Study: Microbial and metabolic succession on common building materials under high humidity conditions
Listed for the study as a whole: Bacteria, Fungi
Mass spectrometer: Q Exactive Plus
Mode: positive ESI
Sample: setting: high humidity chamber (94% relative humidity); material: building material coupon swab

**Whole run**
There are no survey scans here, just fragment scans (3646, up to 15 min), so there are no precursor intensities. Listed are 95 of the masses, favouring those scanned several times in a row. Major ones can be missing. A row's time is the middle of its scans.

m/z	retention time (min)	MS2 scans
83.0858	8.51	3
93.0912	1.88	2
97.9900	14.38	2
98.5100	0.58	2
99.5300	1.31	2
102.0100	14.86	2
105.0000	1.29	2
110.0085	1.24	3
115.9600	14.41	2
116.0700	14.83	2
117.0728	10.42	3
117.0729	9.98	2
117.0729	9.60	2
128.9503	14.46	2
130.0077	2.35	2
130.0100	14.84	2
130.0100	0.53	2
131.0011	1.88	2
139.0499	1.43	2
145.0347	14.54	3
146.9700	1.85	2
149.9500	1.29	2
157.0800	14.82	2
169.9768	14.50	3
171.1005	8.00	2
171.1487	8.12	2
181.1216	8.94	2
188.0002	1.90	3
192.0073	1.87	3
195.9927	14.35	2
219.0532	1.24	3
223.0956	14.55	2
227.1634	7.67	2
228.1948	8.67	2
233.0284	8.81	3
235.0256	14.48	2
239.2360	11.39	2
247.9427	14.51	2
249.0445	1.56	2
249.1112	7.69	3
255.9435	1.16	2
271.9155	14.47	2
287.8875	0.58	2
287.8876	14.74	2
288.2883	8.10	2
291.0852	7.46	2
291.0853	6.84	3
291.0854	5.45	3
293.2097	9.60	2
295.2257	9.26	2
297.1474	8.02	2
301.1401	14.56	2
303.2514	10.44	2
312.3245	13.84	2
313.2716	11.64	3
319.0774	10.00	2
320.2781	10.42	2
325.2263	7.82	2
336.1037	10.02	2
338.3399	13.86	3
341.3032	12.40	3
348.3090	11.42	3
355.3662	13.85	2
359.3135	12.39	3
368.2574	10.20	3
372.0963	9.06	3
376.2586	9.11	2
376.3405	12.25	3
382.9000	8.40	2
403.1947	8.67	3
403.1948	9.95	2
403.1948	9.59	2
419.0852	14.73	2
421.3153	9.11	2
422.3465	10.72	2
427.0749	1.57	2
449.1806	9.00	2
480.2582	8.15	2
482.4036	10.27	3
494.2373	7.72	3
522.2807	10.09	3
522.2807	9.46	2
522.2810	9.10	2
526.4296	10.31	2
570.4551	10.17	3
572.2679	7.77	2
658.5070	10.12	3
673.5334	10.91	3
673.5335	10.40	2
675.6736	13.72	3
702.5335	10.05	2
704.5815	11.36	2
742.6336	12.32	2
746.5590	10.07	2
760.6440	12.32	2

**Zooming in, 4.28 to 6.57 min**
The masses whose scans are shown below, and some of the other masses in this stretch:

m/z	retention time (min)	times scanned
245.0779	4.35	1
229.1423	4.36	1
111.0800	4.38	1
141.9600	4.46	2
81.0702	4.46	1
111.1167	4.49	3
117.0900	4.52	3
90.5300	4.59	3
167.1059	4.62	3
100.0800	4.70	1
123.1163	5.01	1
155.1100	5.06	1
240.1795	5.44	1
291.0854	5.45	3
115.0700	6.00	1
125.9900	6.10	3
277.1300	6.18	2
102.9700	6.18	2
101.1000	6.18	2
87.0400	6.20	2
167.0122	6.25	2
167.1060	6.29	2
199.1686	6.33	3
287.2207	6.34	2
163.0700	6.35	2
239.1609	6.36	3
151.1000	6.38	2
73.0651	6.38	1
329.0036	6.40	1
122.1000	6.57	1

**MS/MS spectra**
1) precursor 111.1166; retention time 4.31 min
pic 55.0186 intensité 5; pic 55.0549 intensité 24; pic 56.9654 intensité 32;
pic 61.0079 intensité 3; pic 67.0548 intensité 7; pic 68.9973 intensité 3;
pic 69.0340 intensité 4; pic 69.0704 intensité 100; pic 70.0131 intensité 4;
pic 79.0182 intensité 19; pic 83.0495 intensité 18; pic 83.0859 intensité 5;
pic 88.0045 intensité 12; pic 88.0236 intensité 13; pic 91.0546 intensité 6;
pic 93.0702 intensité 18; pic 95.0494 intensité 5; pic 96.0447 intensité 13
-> Ion formula C8H15+; adduct and structure open. A better scan would help confirm this.

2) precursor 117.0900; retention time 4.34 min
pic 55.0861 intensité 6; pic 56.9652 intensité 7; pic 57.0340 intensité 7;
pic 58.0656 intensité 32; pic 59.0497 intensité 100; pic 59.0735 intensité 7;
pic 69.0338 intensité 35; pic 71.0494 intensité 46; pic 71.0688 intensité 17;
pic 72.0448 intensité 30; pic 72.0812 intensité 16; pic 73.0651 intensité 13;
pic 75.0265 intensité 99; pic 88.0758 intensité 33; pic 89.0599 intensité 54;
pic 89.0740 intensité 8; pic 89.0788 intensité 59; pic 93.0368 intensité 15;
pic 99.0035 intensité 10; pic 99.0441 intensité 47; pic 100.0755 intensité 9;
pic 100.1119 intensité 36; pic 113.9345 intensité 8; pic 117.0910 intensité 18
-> Best ion formula, uncertain: C6H13O2+. Some main peaks are unassigned, so the spectrum may be mixed.

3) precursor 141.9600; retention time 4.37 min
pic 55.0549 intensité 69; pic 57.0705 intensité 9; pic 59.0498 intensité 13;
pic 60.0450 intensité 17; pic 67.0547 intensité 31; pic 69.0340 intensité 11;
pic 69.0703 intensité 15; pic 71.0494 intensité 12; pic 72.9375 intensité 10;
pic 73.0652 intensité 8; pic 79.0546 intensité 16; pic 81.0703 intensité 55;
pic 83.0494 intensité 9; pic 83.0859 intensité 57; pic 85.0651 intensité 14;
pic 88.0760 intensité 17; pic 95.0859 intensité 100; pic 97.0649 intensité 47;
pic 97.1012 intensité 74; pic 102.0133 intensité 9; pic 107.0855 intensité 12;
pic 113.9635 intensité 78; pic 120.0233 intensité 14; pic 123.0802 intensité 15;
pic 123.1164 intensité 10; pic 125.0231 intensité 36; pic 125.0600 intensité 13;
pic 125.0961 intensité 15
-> No formula scored well. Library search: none.

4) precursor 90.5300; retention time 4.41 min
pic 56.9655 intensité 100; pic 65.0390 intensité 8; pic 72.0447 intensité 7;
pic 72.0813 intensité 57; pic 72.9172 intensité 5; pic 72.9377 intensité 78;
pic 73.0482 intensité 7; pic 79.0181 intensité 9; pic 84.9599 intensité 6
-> No formula scored well. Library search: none.

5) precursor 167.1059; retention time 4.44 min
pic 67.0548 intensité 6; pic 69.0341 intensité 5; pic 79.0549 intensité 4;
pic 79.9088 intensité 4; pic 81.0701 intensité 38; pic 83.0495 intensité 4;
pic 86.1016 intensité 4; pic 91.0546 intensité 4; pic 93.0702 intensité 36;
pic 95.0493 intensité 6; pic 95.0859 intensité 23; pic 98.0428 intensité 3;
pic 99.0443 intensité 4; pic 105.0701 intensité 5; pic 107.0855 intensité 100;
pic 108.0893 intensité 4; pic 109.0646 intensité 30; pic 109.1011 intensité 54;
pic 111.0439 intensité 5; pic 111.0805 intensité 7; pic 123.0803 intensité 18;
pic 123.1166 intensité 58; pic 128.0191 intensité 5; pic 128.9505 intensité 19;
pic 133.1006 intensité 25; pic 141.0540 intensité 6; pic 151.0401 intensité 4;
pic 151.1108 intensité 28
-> Ion C10H15O2+, likely [M+H]+ of C10H14O2; structure open. Confidence 0.76.
Peaks: 67.0548 = C5H7+ | 69.0341 = C4H5O+ (loss of C6H10O) | 81.0701 = C6H9+ (loss of C4H6O2) | 83.0495 = C5H7O+ (loss of C5H8O) | 91.0546 = C7H7+ (loss of C3H8O2) | 93.0702 = C7H9+ (loss of C3H6O2) | 95.0493 = C6H7O+ (loss of C4H8O) | 95.0859 = C7H11+ (loss of C3H4O2) | 99.0443 = C5H7O2+ (loss of C5H8) | 105.0701 = C8H9+ (loss of C2H6O2) | 107.0855 = C8H11+ (loss of C2H4O2) | 109.0646 = C7H9O+ (loss of C3H6O) | 109.1011 = C8H13+ (loss of C2H2O2) | 111.0439 = C6H7O2+ (loss of C4H8) | 111.0805 = C7H11O+ (loss of C3H4O) | 123.0803 = C8H11O+ (loss of C2H4O) | 123.1166 = C9H15+ (loss of CO2)
Ranked candidates for C10H14O2 [M+H]+: Nepetalactone, CC1=COC(=O)C2C(C)CCC12 0.07 | Wine lactone, CC1=CC2OC(=O)C(C)C2CC1 0.04 | something else 0.89

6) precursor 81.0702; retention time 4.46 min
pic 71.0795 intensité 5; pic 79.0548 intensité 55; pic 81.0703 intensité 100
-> Ion formula C6H9+; adduct and structure open. A better scan would help confirm this.

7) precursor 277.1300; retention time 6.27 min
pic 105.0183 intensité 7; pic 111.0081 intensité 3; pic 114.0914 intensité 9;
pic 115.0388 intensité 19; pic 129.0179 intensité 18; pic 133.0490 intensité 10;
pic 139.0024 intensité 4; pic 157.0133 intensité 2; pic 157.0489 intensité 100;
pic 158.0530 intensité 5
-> By mass alone: 115.0388 C5H7O3+, 105.0183 C3H5O4+. No formula scored well. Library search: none.

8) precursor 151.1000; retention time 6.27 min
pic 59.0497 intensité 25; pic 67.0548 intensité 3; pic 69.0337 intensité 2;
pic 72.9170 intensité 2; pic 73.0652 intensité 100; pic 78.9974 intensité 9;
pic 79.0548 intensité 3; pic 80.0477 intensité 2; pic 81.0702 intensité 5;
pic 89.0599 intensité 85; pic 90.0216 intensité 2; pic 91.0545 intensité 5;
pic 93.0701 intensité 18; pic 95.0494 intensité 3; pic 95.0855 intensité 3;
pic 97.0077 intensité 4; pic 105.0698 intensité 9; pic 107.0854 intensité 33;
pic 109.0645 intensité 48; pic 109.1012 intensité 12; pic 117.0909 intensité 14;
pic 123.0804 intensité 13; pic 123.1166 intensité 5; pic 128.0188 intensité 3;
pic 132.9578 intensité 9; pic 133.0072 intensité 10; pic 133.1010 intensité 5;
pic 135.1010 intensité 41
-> By mass alone: 109.1012 C8H13+, 107.0854 C8H11+, 105.0698 C8H9+, 93.0701 C7H9+, 91.0545 C7H7+. No formula scored well. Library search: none.

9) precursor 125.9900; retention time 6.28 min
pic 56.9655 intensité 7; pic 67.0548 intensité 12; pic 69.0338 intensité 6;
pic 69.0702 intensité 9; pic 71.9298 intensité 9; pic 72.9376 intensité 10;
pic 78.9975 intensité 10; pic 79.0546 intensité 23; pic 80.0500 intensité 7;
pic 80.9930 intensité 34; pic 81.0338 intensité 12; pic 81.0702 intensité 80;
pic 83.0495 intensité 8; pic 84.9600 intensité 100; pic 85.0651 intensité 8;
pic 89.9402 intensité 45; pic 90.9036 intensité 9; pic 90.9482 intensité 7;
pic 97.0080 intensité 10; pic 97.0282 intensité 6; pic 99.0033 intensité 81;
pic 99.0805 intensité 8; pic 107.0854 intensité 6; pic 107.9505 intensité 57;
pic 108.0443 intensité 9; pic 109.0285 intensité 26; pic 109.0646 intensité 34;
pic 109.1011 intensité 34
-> No formula scored well. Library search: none.

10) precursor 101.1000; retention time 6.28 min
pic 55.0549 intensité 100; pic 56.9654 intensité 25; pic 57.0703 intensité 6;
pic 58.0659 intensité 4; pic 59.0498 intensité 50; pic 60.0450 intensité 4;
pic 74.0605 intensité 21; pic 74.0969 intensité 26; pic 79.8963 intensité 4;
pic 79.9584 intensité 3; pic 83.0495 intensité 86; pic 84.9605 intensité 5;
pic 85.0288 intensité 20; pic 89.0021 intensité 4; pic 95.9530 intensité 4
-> No formula scored well. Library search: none.

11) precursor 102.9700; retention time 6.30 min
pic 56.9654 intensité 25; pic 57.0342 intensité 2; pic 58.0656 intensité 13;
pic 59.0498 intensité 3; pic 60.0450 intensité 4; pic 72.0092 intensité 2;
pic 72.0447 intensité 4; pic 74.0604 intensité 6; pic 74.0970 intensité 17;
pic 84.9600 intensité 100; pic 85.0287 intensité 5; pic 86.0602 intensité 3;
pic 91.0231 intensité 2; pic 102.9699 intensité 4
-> Likely inorganic or metal-containing ion. A better scan would help confirm this. Confidence 0.78.

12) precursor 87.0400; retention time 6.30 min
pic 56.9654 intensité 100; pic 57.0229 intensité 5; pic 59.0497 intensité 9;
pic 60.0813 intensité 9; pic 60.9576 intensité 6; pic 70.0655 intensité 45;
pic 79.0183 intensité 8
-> No formula scored well. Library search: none.

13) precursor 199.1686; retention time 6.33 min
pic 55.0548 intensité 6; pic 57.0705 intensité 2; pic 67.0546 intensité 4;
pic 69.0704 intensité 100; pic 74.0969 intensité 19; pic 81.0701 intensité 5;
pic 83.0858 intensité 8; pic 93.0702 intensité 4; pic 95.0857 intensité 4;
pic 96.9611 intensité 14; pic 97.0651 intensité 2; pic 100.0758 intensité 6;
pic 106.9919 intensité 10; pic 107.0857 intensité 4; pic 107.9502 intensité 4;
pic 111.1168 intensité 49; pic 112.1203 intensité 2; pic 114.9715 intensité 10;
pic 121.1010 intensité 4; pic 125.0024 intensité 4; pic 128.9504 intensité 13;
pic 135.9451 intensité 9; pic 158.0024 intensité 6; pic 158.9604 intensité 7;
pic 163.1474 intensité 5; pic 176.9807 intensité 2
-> Ion C12H23O2+, likely [M+H]+ of C12H22O2; structure open. Confidence 0.89.
Peaks: 55.0548 = C4H7+ | 69.0704 = C5H9+ | 81.0701 = C6H9+ | 83.0858 = C6H11+ | 95.0857 = C7H11+ | 107.0857 = C8H11+ | 111.1168 = C8H15+ (loss of C4H8O2) | 163.1474 = C12H19+ (loss of 2 H2O)

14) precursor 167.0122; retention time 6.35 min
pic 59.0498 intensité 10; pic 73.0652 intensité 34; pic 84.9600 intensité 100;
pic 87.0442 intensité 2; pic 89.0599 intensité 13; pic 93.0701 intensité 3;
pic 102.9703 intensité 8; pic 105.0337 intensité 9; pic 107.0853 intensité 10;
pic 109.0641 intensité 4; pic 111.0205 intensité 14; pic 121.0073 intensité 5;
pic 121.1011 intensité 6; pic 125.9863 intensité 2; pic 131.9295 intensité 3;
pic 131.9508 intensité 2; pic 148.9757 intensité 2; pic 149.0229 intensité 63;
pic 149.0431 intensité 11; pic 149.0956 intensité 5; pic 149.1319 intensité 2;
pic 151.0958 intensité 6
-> By mass alone: 59.0498 C3H7O+. No formula scored well. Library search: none.

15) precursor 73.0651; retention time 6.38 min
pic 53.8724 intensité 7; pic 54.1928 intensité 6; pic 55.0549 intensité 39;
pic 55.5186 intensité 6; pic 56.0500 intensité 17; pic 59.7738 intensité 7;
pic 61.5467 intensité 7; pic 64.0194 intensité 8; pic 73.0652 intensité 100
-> Ion formula C4H9O+; adduct and structure open. A better scan would help confirm this.

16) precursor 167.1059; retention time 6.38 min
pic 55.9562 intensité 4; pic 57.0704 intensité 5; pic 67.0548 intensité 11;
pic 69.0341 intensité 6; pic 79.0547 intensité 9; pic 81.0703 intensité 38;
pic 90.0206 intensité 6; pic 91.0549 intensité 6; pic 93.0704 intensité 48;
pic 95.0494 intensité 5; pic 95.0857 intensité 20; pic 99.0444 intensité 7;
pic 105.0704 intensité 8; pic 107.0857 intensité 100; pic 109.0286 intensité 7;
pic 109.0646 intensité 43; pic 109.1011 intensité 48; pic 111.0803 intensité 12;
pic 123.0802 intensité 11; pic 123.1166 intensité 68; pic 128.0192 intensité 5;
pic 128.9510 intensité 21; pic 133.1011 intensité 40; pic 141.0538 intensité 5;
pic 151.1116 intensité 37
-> Ion C10H15O2+, likely [M+H]+ of C10H14O2; structure open. Confidence 0.76.
Peaks: 57.0704 = C4H9+ | 67.0548 = C5H7+ | 69.0341 = C4H5O+ (loss of C6H10O) | 79.0547 = C6H7+ (loss of C4H8O2) | 81.0703 = C6H9+ (loss of C4H6O2) | 91.0549 = C7H7+ (loss of C3H8O2) | 93.0704 = C7H9+ (loss of C3H6O2) | 95.0494 = C6H7O+ (loss of C4H8O) | 95.0857 = C7H11+ (loss of C3H4O2) | 99.0444 = C5H7O2+ (loss of C5H8) | 105.0704 = C8H9+ (loss of C2H6O2) | 107.0857 = C8H11+ (loss of C2H4O2) | 109.0286 = C6H5O2+ (loss of C4H10) | 109.0646 = C7H9O+ (loss of C3H6O) | 109.1011 = C8H13+ (loss of C2H2O2) | 111.0803 = C7H11O+ (loss of C3H4O) | 123.0802 = C8H11O+ (loss of C2H4O) | 123.1166 = C9H15+ (loss of CO2)
Ranked candidates for C10H14O2 [M+H]+: Nepetalactone, CC1=COC(=O)C2C(C)CCC12 0.07 | Wine lactone, CC1=CC2OC(=O)C(C)C2CC1 0.04 | something else 0.89

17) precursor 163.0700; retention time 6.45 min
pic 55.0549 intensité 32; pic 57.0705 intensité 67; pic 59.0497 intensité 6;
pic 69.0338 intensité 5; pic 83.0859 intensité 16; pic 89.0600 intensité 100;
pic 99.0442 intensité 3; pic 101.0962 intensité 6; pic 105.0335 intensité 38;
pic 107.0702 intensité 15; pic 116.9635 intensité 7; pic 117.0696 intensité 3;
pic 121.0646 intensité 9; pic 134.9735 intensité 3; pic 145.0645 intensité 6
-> By mass alone: 107.0702 C4H11O3+, 89.0600 C4H9O2+, 59.0497 C3H7O+. Often a marker: 89.0600 (polyethylene glycol unit); isomers are possible. No formula scored well. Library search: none.

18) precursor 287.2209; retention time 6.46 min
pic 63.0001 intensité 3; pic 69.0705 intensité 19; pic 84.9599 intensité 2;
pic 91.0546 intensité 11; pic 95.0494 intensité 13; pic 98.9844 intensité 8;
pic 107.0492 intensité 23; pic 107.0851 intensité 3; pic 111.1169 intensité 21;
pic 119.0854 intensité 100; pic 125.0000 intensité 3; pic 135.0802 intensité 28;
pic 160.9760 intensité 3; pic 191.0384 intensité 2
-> [M+H]+ of C16H30O4, probably 2,2,4-Trimethyl-1,3-pentadienol diisobutyrate, CC(C)C(=O)OCC(C)(C)C(OC(=O)C(C)C)C(C)C. Confidence 0.81.
Peaks: 69.0705 = C5H9+ | 91.0546 = C7H7+ | 95.0494 = C6H7O+ | 107.0492 = C7H7O+ | 111.1169 = C8H15+ | 119.0854 = C9H11+ | 135.0802 = C9H11O+
Ranked candidates for C16H30O4 [M+H]+: 2,2,4-Trimethyl-1,3-pentadienol diisobutyrate, CC(C)C(=O)OCC(C)(C)C(OC(=O)C(C)C)C(C)C 0.81 | something else 0.19

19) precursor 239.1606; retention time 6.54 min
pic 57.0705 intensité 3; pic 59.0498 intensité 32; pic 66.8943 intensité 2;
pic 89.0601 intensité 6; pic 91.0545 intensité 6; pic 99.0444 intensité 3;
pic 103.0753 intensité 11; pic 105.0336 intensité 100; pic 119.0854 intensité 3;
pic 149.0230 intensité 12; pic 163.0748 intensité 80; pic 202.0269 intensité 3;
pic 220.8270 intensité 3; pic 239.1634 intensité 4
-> Best ion formula, uncertain: C12H24NaO3+. Another ion of the same compound would help confirm this.

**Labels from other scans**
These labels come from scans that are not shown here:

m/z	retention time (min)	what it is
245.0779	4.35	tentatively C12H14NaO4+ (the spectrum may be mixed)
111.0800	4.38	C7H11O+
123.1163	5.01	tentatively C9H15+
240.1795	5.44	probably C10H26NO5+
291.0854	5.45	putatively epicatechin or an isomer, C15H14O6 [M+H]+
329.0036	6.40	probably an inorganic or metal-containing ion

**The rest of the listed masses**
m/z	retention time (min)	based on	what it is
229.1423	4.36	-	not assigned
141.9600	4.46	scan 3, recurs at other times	not assigned (perhaps background, or a peak's tail)
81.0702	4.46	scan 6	probably C6H9+
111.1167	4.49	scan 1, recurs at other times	probably C8H15+ (perhaps background, or a peak's tail)
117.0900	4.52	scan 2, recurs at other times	tentatively C6H13O2+ (the spectrum may be mixed) (perhaps background, or a peak's tail)
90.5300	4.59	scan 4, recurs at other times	not assigned (perhaps background, or a peak's tail)
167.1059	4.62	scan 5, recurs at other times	probably C10H14O2 [M+H]+ (perhaps background, or a peak's tail)
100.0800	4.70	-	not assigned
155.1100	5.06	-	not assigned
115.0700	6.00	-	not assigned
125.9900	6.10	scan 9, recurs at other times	not assigned (perhaps background, or a peak's tail)
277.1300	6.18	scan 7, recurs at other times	not assigned (perhaps background, or a peak's tail)
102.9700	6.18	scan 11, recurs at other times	probably an inorganic or metal-containing ion (perhaps background, or a peak's tail)
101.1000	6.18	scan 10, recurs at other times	not assigned (perhaps background, or a peak's tail)
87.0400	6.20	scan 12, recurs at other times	not assigned (perhaps background, or a peak's tail)
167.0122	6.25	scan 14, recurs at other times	not assigned (perhaps background, or a peak's tail)
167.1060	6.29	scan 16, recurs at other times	probably C10H14O2 [M+H]+ (perhaps background, or a peak's tail)
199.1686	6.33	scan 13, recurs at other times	probably C12H22O2 [M+H]+ (perhaps background, or a peak's tail)
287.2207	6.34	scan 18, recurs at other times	likely 2,2,4-Trimethyl-1,3-pentadienol diisobutyrate, C16H30O4 [M+H]+, usually a lab contaminant (perhaps background, or a peak's tail)
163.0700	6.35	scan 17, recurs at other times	not assigned (perhaps background, or a peak's tail)
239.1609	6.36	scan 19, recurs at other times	tentatively C12H24NaO3+ (perhaps background, or a peak's tail)
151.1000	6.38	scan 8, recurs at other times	not assigned (perhaps background, or a peak's tail)
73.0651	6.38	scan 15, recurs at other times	probably C4H9O+ (perhaps background, or a peak's tail)
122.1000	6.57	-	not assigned